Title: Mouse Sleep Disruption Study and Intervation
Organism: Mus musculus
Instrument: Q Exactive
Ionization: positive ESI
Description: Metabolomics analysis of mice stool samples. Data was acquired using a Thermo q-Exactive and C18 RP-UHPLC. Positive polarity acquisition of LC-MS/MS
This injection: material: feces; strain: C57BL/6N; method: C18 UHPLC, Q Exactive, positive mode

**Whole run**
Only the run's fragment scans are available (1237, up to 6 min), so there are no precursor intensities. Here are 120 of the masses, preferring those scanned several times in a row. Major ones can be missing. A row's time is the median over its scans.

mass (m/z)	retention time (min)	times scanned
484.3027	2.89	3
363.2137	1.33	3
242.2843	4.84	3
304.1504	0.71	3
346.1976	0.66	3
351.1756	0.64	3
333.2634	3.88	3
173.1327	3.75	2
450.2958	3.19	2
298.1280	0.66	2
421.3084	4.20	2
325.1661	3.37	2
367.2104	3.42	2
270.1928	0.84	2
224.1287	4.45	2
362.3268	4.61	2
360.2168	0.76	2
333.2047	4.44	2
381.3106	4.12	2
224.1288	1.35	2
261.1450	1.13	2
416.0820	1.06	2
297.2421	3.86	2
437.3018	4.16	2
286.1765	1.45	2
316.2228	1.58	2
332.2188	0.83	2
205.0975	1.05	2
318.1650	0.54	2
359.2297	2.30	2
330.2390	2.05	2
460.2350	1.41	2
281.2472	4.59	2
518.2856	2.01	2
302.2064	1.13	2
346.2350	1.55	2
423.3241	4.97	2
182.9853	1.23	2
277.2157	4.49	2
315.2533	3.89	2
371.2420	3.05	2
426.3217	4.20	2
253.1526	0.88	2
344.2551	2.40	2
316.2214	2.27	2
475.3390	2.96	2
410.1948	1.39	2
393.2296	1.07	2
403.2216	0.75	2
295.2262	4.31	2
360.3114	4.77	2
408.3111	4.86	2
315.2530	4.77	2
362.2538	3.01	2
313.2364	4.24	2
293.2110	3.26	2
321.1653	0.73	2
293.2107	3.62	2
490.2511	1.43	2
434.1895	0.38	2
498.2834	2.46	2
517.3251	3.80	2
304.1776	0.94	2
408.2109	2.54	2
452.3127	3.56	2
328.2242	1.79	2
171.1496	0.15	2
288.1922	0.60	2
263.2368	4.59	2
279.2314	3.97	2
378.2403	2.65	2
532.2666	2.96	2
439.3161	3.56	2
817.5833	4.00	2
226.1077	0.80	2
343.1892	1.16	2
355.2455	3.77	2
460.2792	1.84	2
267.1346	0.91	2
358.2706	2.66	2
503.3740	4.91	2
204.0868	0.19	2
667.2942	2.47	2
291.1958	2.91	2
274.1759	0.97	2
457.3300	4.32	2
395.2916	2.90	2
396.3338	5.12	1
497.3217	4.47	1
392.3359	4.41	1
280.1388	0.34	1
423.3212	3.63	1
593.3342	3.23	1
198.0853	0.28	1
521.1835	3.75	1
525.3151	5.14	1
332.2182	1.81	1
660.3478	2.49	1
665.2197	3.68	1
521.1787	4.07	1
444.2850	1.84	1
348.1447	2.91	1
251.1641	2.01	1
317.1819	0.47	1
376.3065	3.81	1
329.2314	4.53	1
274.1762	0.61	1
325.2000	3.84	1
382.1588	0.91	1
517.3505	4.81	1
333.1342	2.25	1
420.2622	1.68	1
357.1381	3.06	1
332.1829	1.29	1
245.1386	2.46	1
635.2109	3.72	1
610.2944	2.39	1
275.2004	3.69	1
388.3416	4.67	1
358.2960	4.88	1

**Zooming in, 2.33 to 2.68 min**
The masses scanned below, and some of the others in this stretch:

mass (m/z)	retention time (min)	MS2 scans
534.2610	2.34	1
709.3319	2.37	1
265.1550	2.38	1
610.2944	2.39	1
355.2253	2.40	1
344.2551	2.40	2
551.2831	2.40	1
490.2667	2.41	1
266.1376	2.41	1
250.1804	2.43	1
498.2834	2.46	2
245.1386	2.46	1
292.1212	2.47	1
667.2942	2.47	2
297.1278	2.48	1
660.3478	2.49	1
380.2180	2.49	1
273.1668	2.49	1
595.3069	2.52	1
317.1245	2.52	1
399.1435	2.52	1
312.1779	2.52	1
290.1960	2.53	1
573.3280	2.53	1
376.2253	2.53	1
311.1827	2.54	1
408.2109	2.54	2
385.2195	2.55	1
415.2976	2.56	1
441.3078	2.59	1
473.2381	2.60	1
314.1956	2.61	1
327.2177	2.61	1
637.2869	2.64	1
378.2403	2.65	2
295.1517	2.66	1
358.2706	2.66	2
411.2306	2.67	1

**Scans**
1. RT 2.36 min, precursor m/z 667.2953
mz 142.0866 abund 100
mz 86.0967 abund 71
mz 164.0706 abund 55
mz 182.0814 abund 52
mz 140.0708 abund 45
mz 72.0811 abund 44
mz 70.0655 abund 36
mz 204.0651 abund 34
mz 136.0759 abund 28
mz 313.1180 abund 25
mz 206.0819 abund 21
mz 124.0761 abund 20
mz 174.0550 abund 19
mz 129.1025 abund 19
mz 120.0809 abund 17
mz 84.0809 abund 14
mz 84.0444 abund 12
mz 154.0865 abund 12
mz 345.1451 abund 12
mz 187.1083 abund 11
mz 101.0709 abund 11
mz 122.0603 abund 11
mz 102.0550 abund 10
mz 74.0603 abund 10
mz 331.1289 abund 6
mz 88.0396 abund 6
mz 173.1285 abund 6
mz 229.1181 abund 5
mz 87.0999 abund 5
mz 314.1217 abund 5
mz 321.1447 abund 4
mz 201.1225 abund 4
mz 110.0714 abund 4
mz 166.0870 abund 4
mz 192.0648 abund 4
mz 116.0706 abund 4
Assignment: Best ion formula, uncertain: C34H43N4O10+.
Peaks: 345.1451 C18H21N2O5+; 331.1289 C17H19N2O5+; 321.1447 C16H21N2O5+; 313.1180 C17H17N2O4+; 229.1181 C10H17N2O4+; 206.0819 C11H12NO3+; 204.0651 C11H10NO3+; 187.1083 C8H15N2O3+; 182.0814 C9H12NO3+; 174.0550 C10H8NO2+; 173.1285 C8H17N2O2+; 166.0870 C9H12NO2+; 164.0706 C9H10NO2+; 154.0865 C8H12NO2+; 142.0866 C7H12NO2+; 140.0708 C7H10NO2+; 136.0759 C8H10NO+; 129.1025 C6H13N2O+; 124.0761 C7H10NO+; 122.0603 C7H8NO+; 120.0809 C8H10N+; 110.0714 C5H8N3+; 102.0550 C4H8NO2+; 101.0709 C4H9N2O+; 88.0396 C3H6NO2+; 86.0967 C5H12N+; 84.0809 C5H10N+; 84.0444 C4H6NO+; 74.0603 C3H8NO+; 72.0811 C4H10N+; 70.0655 C4H8N+

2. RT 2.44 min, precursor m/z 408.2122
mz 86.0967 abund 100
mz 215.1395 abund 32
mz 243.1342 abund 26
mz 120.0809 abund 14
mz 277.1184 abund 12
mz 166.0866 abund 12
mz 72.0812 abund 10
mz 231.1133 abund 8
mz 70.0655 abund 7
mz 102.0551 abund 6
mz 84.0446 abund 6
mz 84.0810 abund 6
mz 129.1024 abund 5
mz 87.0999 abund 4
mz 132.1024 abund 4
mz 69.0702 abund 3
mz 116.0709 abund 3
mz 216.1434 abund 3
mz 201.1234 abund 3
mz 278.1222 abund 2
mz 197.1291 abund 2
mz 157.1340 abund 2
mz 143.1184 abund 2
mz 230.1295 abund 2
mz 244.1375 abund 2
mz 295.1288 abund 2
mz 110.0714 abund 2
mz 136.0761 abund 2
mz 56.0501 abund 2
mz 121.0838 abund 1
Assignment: [M+H]+ of C20H29N3O6; a weak lead is Ile-Glu-Phe, CCC(C)C(N)C(=O)NC(CCC(=O)O)C(=O)NC(Cc1ccccc1)C(=O)O or something close to it.
Peaks: 277.1184 C14H17N2O4+; 243.1342 C11H19N2O4+; 231.1133 C13H15N2O2+; 215.1395 C10H19N2O3+; 166.0866 C9H12NO2+; 129.1024 C6H13N2O+; 120.0809 C8H10N+; 102.0551 C4H8NO2+; 86.0967 C5H12N+; 84.0810 C5H10N+; 84.0446 C4H6NO+; 72.0812 C4H10N+; 70.0655 C4H8N+
Structure candidates for C20H29N3O6 [M+H]+, most likely first: 34% Ile-Glu-Phe, CCC(C)C(N)C(=O)NC(CCC(=O)O)C(=O)NC(Cc1ccccc1)C(=O)O; 9% Leu-Glu-Phe, CC(C)CC(N)C(=O)NC(CCC(=O)O)C(=O)NC(Cc1ccccc1)C(=O)O; 4% Glu-Ile-Phe, CCC(C)C(NC(=O)C(N)CCC(=O)O)C(=O)NC(Cc1ccccc1)C(=O)O; 53% not listed

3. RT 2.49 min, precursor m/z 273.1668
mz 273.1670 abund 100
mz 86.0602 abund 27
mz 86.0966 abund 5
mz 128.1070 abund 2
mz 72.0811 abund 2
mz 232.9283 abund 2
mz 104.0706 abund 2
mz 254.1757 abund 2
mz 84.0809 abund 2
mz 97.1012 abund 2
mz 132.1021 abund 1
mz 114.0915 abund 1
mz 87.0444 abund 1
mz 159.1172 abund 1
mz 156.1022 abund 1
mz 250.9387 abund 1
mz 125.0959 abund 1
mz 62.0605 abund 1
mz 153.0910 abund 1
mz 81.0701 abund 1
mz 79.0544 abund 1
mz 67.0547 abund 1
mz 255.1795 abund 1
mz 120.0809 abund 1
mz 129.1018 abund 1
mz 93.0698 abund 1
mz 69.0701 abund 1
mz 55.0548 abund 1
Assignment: Likely inorganic or metal-containing ion. This scan alone may not settle the call.

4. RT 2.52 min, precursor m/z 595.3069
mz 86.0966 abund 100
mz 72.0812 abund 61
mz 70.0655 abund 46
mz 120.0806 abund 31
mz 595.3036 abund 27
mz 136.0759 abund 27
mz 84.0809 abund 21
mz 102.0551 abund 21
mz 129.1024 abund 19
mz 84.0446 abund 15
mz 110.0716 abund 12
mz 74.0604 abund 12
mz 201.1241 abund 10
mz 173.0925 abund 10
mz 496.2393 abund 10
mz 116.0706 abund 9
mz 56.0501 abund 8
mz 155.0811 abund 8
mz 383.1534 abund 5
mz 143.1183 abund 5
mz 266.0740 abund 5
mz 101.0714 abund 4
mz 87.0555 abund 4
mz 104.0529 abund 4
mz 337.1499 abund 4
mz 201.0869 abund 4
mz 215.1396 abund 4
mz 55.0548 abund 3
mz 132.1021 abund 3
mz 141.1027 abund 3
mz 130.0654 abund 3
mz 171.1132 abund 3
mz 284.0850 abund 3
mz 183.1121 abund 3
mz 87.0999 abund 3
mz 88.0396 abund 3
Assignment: Tentative formulas, best first: C26H47N2O13+ 0.10. By mass alone: 143.1183 C7H15N2O+, 120.0806 C8H10N+, 116.0706 C5H10NO2+, 102.0551 C4H8NO2+, 86.0966 C5H12N+, 84.0809 C5H10N+, 84.0446 C4H6NO+, 74.0604 C3H8NO+, 72.0812 C4H10N+, 70.0655 C4H8N+, 56.0501 C3H6N+.

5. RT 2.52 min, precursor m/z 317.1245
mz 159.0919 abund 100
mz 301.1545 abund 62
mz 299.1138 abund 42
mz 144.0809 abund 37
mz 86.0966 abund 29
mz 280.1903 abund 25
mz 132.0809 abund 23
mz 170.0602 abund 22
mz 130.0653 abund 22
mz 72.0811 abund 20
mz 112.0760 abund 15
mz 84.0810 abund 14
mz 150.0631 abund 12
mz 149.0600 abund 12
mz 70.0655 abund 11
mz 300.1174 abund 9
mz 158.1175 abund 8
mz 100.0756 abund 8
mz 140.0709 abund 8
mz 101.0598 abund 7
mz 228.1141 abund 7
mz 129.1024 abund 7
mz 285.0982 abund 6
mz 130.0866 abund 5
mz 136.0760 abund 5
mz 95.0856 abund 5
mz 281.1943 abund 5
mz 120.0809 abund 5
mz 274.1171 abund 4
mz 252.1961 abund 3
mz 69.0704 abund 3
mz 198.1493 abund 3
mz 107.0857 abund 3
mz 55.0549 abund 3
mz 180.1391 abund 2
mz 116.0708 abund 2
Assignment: Ion C15H17N4O4+, likely [M+H]+ of C15H16N4O4; structure open. This scan alone may not settle the call.
Peaks: 299.1138 C15H15N4O3+ (H2O lost); 285.0982 C14H13N4O3+ (CH4O lost); 228.1141 C13H14N3O+ (C2H3NO3 lost); 170.0602 C11H8NO+; 159.0919 C10H11N2+; 149.0600 C9H9O2+; 144.0809 C10H10N+; 140.0709 C7H10NO2+; 136.0760 C8H10NO+; 132.0809 C9H10N+; 130.0866 C6H12NO2+; 130.0653 C9H8N+; 120.0809 C8H10N+; 112.0760 C6H10NO+; 101.0598 C5H9O2+; 100.0756 C5H10NO+; 95.0856 C7H11+; 86.0966 C5H12N+; 84.0810 C5H10N+; 72.0811 C4H10N+; 70.0655 C4H8N+

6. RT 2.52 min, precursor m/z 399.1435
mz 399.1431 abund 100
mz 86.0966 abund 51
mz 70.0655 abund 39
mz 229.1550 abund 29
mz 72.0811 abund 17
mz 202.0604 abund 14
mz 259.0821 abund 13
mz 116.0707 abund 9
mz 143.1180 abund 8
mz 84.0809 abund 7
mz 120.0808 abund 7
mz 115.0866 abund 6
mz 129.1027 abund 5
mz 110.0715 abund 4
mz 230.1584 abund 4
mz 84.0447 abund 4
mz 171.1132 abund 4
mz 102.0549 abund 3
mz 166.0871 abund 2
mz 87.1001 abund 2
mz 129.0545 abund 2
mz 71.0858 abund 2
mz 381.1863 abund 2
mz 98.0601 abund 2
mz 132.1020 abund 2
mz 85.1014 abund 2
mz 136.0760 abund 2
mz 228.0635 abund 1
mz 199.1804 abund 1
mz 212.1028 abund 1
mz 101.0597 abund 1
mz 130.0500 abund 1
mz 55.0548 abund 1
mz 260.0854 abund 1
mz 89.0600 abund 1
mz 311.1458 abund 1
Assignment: Tentative formulas, best first: C15H23N6O5S+ 0.14. By mass alone: 129.1027 C6H13N2O+, 120.0808 C8H10N+, 116.0707 C5H10NO2+, 115.0866 C5H11N2O+, 102.0549 C4H8NO2+, 86.0966 C5H12N+, 84.0809 C5H10N+, 84.0447 C4H6NO+, 72.0811 C4H10N+, 70.0655 C4H8N+.

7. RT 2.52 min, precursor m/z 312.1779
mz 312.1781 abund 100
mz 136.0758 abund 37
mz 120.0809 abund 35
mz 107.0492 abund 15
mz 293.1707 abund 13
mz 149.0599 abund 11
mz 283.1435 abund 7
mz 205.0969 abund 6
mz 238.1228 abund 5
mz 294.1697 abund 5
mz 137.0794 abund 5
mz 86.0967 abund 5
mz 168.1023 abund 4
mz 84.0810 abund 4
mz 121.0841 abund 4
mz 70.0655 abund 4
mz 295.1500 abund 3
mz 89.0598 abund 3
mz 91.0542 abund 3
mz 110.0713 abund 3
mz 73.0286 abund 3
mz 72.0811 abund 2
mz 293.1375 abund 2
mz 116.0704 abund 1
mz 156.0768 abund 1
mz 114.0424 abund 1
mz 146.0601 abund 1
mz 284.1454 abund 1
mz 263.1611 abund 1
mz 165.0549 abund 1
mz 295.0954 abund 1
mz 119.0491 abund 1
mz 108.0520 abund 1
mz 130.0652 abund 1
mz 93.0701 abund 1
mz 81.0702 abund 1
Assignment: Ion C14H27NNaO5+, likely [M+Na]+ of C14H27NO5; structure open. Another ion of the same compound would help confirm this.
Peaks: 312.1781 precursor; 294.1697 C14H25NNaO4+ (H2O lost); 168.1023 C9H14NO2+; 149.0599 C9H9O2+; 136.0758 C8H10NO+; 120.0809 C8H10N+; 107.0492 C7H7O+; 91.0542 C7H7+; 89.0598 C4H9O2+; 86.0967 C5H12N+; 84.0810 C5H10N+; 73.0286 C3H5O2+; 72.0811 C4H10N+; 70.0655 C4H8N+

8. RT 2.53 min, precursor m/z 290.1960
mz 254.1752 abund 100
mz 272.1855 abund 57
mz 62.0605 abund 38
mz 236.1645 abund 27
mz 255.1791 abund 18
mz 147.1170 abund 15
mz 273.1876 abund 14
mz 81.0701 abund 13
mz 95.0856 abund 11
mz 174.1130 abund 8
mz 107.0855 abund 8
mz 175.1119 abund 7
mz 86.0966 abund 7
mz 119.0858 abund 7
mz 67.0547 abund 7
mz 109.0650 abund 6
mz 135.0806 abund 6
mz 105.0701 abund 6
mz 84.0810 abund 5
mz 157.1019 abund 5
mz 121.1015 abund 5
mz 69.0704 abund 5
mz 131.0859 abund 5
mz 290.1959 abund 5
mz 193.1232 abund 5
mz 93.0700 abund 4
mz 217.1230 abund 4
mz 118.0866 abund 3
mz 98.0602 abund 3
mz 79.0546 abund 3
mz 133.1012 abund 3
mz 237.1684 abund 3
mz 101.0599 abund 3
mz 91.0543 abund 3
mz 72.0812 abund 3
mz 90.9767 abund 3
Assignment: Appears at about the same time as scan 7, and the two masses fit one molecule, C14H27NO5, as [M+Na]+ there and [M+H]+ here. The ion is then C14H28NO5+.
Peaks: 290.1959 precursor; 272.1855 C14H26NO4+ (H2O lost); 254.1752 C14H24NO3+ (2 H2O lost); 236.1645 C14H22NO2+ (3 H2O lost); 193.1232 C12H17O2+; 175.1119 C12H15O+; 174.1130 C8H16NO3+; 157.1019 C12H13+; 147.1170 C11H15+; 135.0806 C9H11O+; 131.0859 C10H11+; 121.1015 C9H13+; 119.0858 C9H11+; 109.0650 C7H9O+; 107.0855 C8H11+; 105.0701 C8H9+; 95.0856 C7H11+; 93.0700 C7H9+; 86.0966 C5H12N+; 84.0810 C5H10N+; 81.0701 C6H9+; 69.0704 C5H9+; 67.0547 C5H7+; 62.0605 C2H8NO+

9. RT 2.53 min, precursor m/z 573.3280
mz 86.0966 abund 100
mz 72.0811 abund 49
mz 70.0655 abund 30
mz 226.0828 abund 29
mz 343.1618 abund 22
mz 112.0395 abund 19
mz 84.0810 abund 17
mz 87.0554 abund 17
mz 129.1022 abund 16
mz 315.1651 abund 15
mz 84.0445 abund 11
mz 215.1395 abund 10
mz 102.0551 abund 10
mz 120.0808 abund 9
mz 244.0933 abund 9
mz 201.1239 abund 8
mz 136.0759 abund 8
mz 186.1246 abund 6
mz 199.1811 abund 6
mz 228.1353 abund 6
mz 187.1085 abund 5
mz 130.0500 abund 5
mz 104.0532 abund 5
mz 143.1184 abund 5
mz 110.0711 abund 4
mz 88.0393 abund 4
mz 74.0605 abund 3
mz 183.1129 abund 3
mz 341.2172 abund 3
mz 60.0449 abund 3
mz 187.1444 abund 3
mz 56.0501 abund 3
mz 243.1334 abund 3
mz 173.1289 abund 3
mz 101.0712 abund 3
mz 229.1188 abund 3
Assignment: By mass alone: 120.0808 C8H10N+, 112.0395 C5H6NO2+, 102.0551 C4H8NO2+, 87.0554 C3H7N2O+, 86.0966 C5H12N+, 84.0810 C5H10N+, 84.0445 C4H6NO+, 72.0811 C4H10N+, 70.0655 C4H8N+.

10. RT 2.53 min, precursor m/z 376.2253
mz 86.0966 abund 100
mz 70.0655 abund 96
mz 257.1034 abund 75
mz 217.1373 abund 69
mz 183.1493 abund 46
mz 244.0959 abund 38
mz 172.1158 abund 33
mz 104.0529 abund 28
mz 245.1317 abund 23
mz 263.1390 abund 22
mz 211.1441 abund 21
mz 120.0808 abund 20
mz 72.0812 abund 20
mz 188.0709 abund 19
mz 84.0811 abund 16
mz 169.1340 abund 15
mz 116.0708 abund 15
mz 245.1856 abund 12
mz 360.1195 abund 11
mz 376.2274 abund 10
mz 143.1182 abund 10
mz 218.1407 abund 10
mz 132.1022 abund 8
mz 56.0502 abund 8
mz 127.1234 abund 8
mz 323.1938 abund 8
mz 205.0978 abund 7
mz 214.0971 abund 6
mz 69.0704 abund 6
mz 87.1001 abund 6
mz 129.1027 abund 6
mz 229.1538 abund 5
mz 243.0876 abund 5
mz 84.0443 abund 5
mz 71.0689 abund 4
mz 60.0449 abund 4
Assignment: Ion C20H30N3O4+, likely [M+H]+ of C20H29N3O4; structure open.
Peaks: 376.2274 precursor; 263.1390 C14H19N2O3+; 245.1856 C12H25N2O3+; 245.1317 C19H17+; 244.0959 C14H14NO3+; 229.1538 C11H21N2O3+; 214.0971 C12H12N3O+; 211.1441 C11H19N2O2+; 205.0978 C11H13N2O2+; 188.0709 C11H10NO2+; 183.1493 C10H19N2O+; 169.1340 C9H17N2O+; 143.1182 C7H15N2O+; 132.1022 C6H14NO2+; 129.1027 C6H13N2O+; 127.1234 C7H15N2+; 120.0808 C8H10N+; 116.0708 C5H10NO2+; 86.0966 C5H12N+; 84.0811 C5H10N+; 84.0443 C4H6NO+; 72.0812 C4H10N+; 70.0655 C4H8N+; 69.0704 C5H9+; 56.0502 C3H6N+

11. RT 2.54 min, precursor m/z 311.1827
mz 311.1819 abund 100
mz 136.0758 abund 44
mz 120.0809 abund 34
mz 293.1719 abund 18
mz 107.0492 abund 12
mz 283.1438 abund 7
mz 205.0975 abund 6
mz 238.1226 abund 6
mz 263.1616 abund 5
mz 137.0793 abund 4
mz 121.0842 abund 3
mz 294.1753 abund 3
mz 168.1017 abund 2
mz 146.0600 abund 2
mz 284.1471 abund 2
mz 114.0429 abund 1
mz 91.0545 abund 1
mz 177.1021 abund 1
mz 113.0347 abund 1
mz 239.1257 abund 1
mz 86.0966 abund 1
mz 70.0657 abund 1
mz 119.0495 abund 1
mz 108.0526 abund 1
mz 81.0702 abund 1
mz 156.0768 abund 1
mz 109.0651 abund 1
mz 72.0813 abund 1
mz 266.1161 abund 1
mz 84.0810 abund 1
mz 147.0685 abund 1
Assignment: Mass differences fit H2O to 293.1719. By mass alone: 120.0809 C8H10N+.

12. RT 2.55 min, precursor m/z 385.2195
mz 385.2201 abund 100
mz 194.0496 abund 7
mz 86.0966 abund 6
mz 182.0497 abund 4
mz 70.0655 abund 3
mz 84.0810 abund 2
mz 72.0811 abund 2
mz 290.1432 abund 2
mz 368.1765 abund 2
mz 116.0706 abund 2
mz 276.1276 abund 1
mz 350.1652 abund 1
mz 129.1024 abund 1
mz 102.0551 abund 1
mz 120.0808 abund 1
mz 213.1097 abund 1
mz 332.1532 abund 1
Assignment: By mass alone: 120.0808 C8H10N+, 116.0706 C5H10NO2+, 102.0551 C4H8NO2+, 86.0966 C5H12N+, 84.0810 C5H10N+, 72.0811 C4H10N+, 70.0655 C4H8N+.

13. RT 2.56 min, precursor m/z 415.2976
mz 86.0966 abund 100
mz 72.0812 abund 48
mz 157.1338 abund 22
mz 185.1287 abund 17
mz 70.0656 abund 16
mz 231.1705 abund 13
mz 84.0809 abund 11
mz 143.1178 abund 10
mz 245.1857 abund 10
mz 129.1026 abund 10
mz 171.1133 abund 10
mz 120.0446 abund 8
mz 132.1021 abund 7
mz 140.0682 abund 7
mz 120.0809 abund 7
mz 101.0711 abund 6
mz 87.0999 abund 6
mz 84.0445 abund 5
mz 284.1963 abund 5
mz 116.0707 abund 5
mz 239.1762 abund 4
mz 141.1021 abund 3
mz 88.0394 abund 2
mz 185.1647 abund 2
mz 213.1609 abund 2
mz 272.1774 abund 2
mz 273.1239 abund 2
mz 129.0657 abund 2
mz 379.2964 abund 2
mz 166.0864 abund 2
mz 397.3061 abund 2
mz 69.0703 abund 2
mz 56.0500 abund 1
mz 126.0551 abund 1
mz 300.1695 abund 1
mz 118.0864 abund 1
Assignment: Tentative formulas, best first: C25H39N2O3+ 0.10. By mass alone: 129.1026 C6H13N2O+, 120.0809 C8H10N+, 101.0711 C4H9N2O+, 86.0966 C5H12N+, 84.0809 C5H10N+, 84.0445 C4H6NO+, 72.0812 C4H10N+, 70.0656 C4H8N+.

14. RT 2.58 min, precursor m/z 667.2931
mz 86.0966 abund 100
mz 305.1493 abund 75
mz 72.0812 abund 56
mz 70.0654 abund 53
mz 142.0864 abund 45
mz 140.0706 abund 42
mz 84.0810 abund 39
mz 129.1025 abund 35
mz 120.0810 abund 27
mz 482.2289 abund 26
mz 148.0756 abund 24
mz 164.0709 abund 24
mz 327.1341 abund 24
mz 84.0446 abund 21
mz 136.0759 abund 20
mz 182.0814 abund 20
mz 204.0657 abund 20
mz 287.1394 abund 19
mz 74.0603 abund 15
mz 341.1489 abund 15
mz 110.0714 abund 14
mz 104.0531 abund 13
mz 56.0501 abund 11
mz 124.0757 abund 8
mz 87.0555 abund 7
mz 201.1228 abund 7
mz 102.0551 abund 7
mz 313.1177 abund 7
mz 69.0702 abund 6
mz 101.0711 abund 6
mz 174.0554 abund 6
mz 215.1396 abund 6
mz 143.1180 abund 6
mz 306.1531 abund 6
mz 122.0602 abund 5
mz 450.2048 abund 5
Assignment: Best ion formula, uncertain: C34H43N4O10+.
Peaks: 482.2289 C26H32N3O6+; 450.2048 C25H28N3O5+; 341.1489 C19H21N2O4+; 327.1341 C18H19N2O4+; 313.1177 C17H17N2O4+; 305.1493 C16H21N2O4+; 287.1394 C16H19N2O3+; 215.1396 C10H19N2O3+; 204.0657 C11H10NO3+; 201.1228 C9H17N2O3+; 182.0814 C9H12NO3+; 174.0554 C10H8NO2+; 164.0709 C9H10NO2+; 148.0756 C9H10NO+; 143.1180 C7H15N2O+; 142.0864 C7H12NO2+; 140.0706 C7H10NO2+; 136.0759 C8H10NO+; 129.1025 C6H13N2O+; 124.0757 C7H10NO+; 122.0602 C7H8NO+; 120.0810 C8H10N+; 110.0714 C5H8N3+; 102.0551 C4H8NO2+; 101.0711 C4H9N2O+; 87.0555 C3H7N2O+; 86.0966 C5H12N+; 84.0810 C5H10N+; 84.0446 C4H6NO+; 74.0603 C3H8NO+; 72.0812 C4H10N+; 70.0654 C4H8N+; 69.0702 C5H9+; 56.0501 C3H6N+

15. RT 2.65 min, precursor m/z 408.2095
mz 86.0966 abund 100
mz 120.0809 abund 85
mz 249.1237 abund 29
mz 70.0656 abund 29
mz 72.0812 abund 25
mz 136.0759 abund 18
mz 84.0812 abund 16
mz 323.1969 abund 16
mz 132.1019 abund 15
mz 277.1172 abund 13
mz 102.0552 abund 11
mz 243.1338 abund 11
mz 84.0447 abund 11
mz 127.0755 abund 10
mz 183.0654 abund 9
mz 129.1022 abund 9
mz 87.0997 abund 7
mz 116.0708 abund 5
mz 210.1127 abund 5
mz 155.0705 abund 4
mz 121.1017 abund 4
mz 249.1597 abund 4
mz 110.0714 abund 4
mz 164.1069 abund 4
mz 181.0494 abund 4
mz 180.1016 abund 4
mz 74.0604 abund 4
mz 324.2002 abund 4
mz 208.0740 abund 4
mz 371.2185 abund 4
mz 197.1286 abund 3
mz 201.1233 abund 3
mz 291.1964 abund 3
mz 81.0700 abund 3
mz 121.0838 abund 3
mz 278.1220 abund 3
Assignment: By mass alone: 120.0809 C8H10N+, 102.0552 C4H8NO2+, 86.0966 C5H12N+, 84.0812 C5H10N+, 84.0447 C4H6NO+, 72.0812 C4H10N+, 70.0656 C4H8N+.

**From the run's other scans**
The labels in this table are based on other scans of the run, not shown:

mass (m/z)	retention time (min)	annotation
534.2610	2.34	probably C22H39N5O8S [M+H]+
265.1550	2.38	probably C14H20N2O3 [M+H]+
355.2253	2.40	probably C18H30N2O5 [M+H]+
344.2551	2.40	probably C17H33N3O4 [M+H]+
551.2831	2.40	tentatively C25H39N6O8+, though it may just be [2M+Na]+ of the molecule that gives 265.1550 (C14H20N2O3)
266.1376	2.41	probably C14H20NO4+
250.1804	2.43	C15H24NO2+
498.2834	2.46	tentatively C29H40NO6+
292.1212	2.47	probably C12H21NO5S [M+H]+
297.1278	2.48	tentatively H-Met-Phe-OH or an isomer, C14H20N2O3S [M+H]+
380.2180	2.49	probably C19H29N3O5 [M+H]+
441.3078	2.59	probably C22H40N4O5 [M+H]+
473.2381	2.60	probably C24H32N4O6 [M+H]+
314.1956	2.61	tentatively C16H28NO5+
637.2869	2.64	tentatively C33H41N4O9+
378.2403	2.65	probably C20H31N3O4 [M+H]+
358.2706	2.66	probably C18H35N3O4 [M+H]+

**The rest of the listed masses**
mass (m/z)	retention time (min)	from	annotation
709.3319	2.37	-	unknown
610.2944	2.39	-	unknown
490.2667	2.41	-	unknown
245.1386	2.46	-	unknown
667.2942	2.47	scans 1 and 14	tentatively C34H43N4O10+
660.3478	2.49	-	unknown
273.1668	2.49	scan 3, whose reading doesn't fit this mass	unknown
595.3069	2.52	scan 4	unknown
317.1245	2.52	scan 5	probably C15H16N4O4 [M+H]+
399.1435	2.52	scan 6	unknown
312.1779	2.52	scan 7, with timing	probably [M+Na]+ of the molecule that gives 290.1960 (C14H27NO5)
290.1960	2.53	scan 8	probably C14H27NO5 [M+H]+
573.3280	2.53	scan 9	unknown
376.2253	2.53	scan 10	probably C20H29N3O4 [M+H]+
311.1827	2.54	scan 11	unknown
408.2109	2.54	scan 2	tentatively Ile-Glu-Phe or an isomer, C20H29N3O6 [M+H]+
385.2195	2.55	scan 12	unknown
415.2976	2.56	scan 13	unknown
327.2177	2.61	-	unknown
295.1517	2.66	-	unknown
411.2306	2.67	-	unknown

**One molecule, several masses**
- At 2.53 min, 2 masses probably come from one molecule, C14H27NO5: 290.1960 [M+H]+ and 312.1779 [M+Na]+.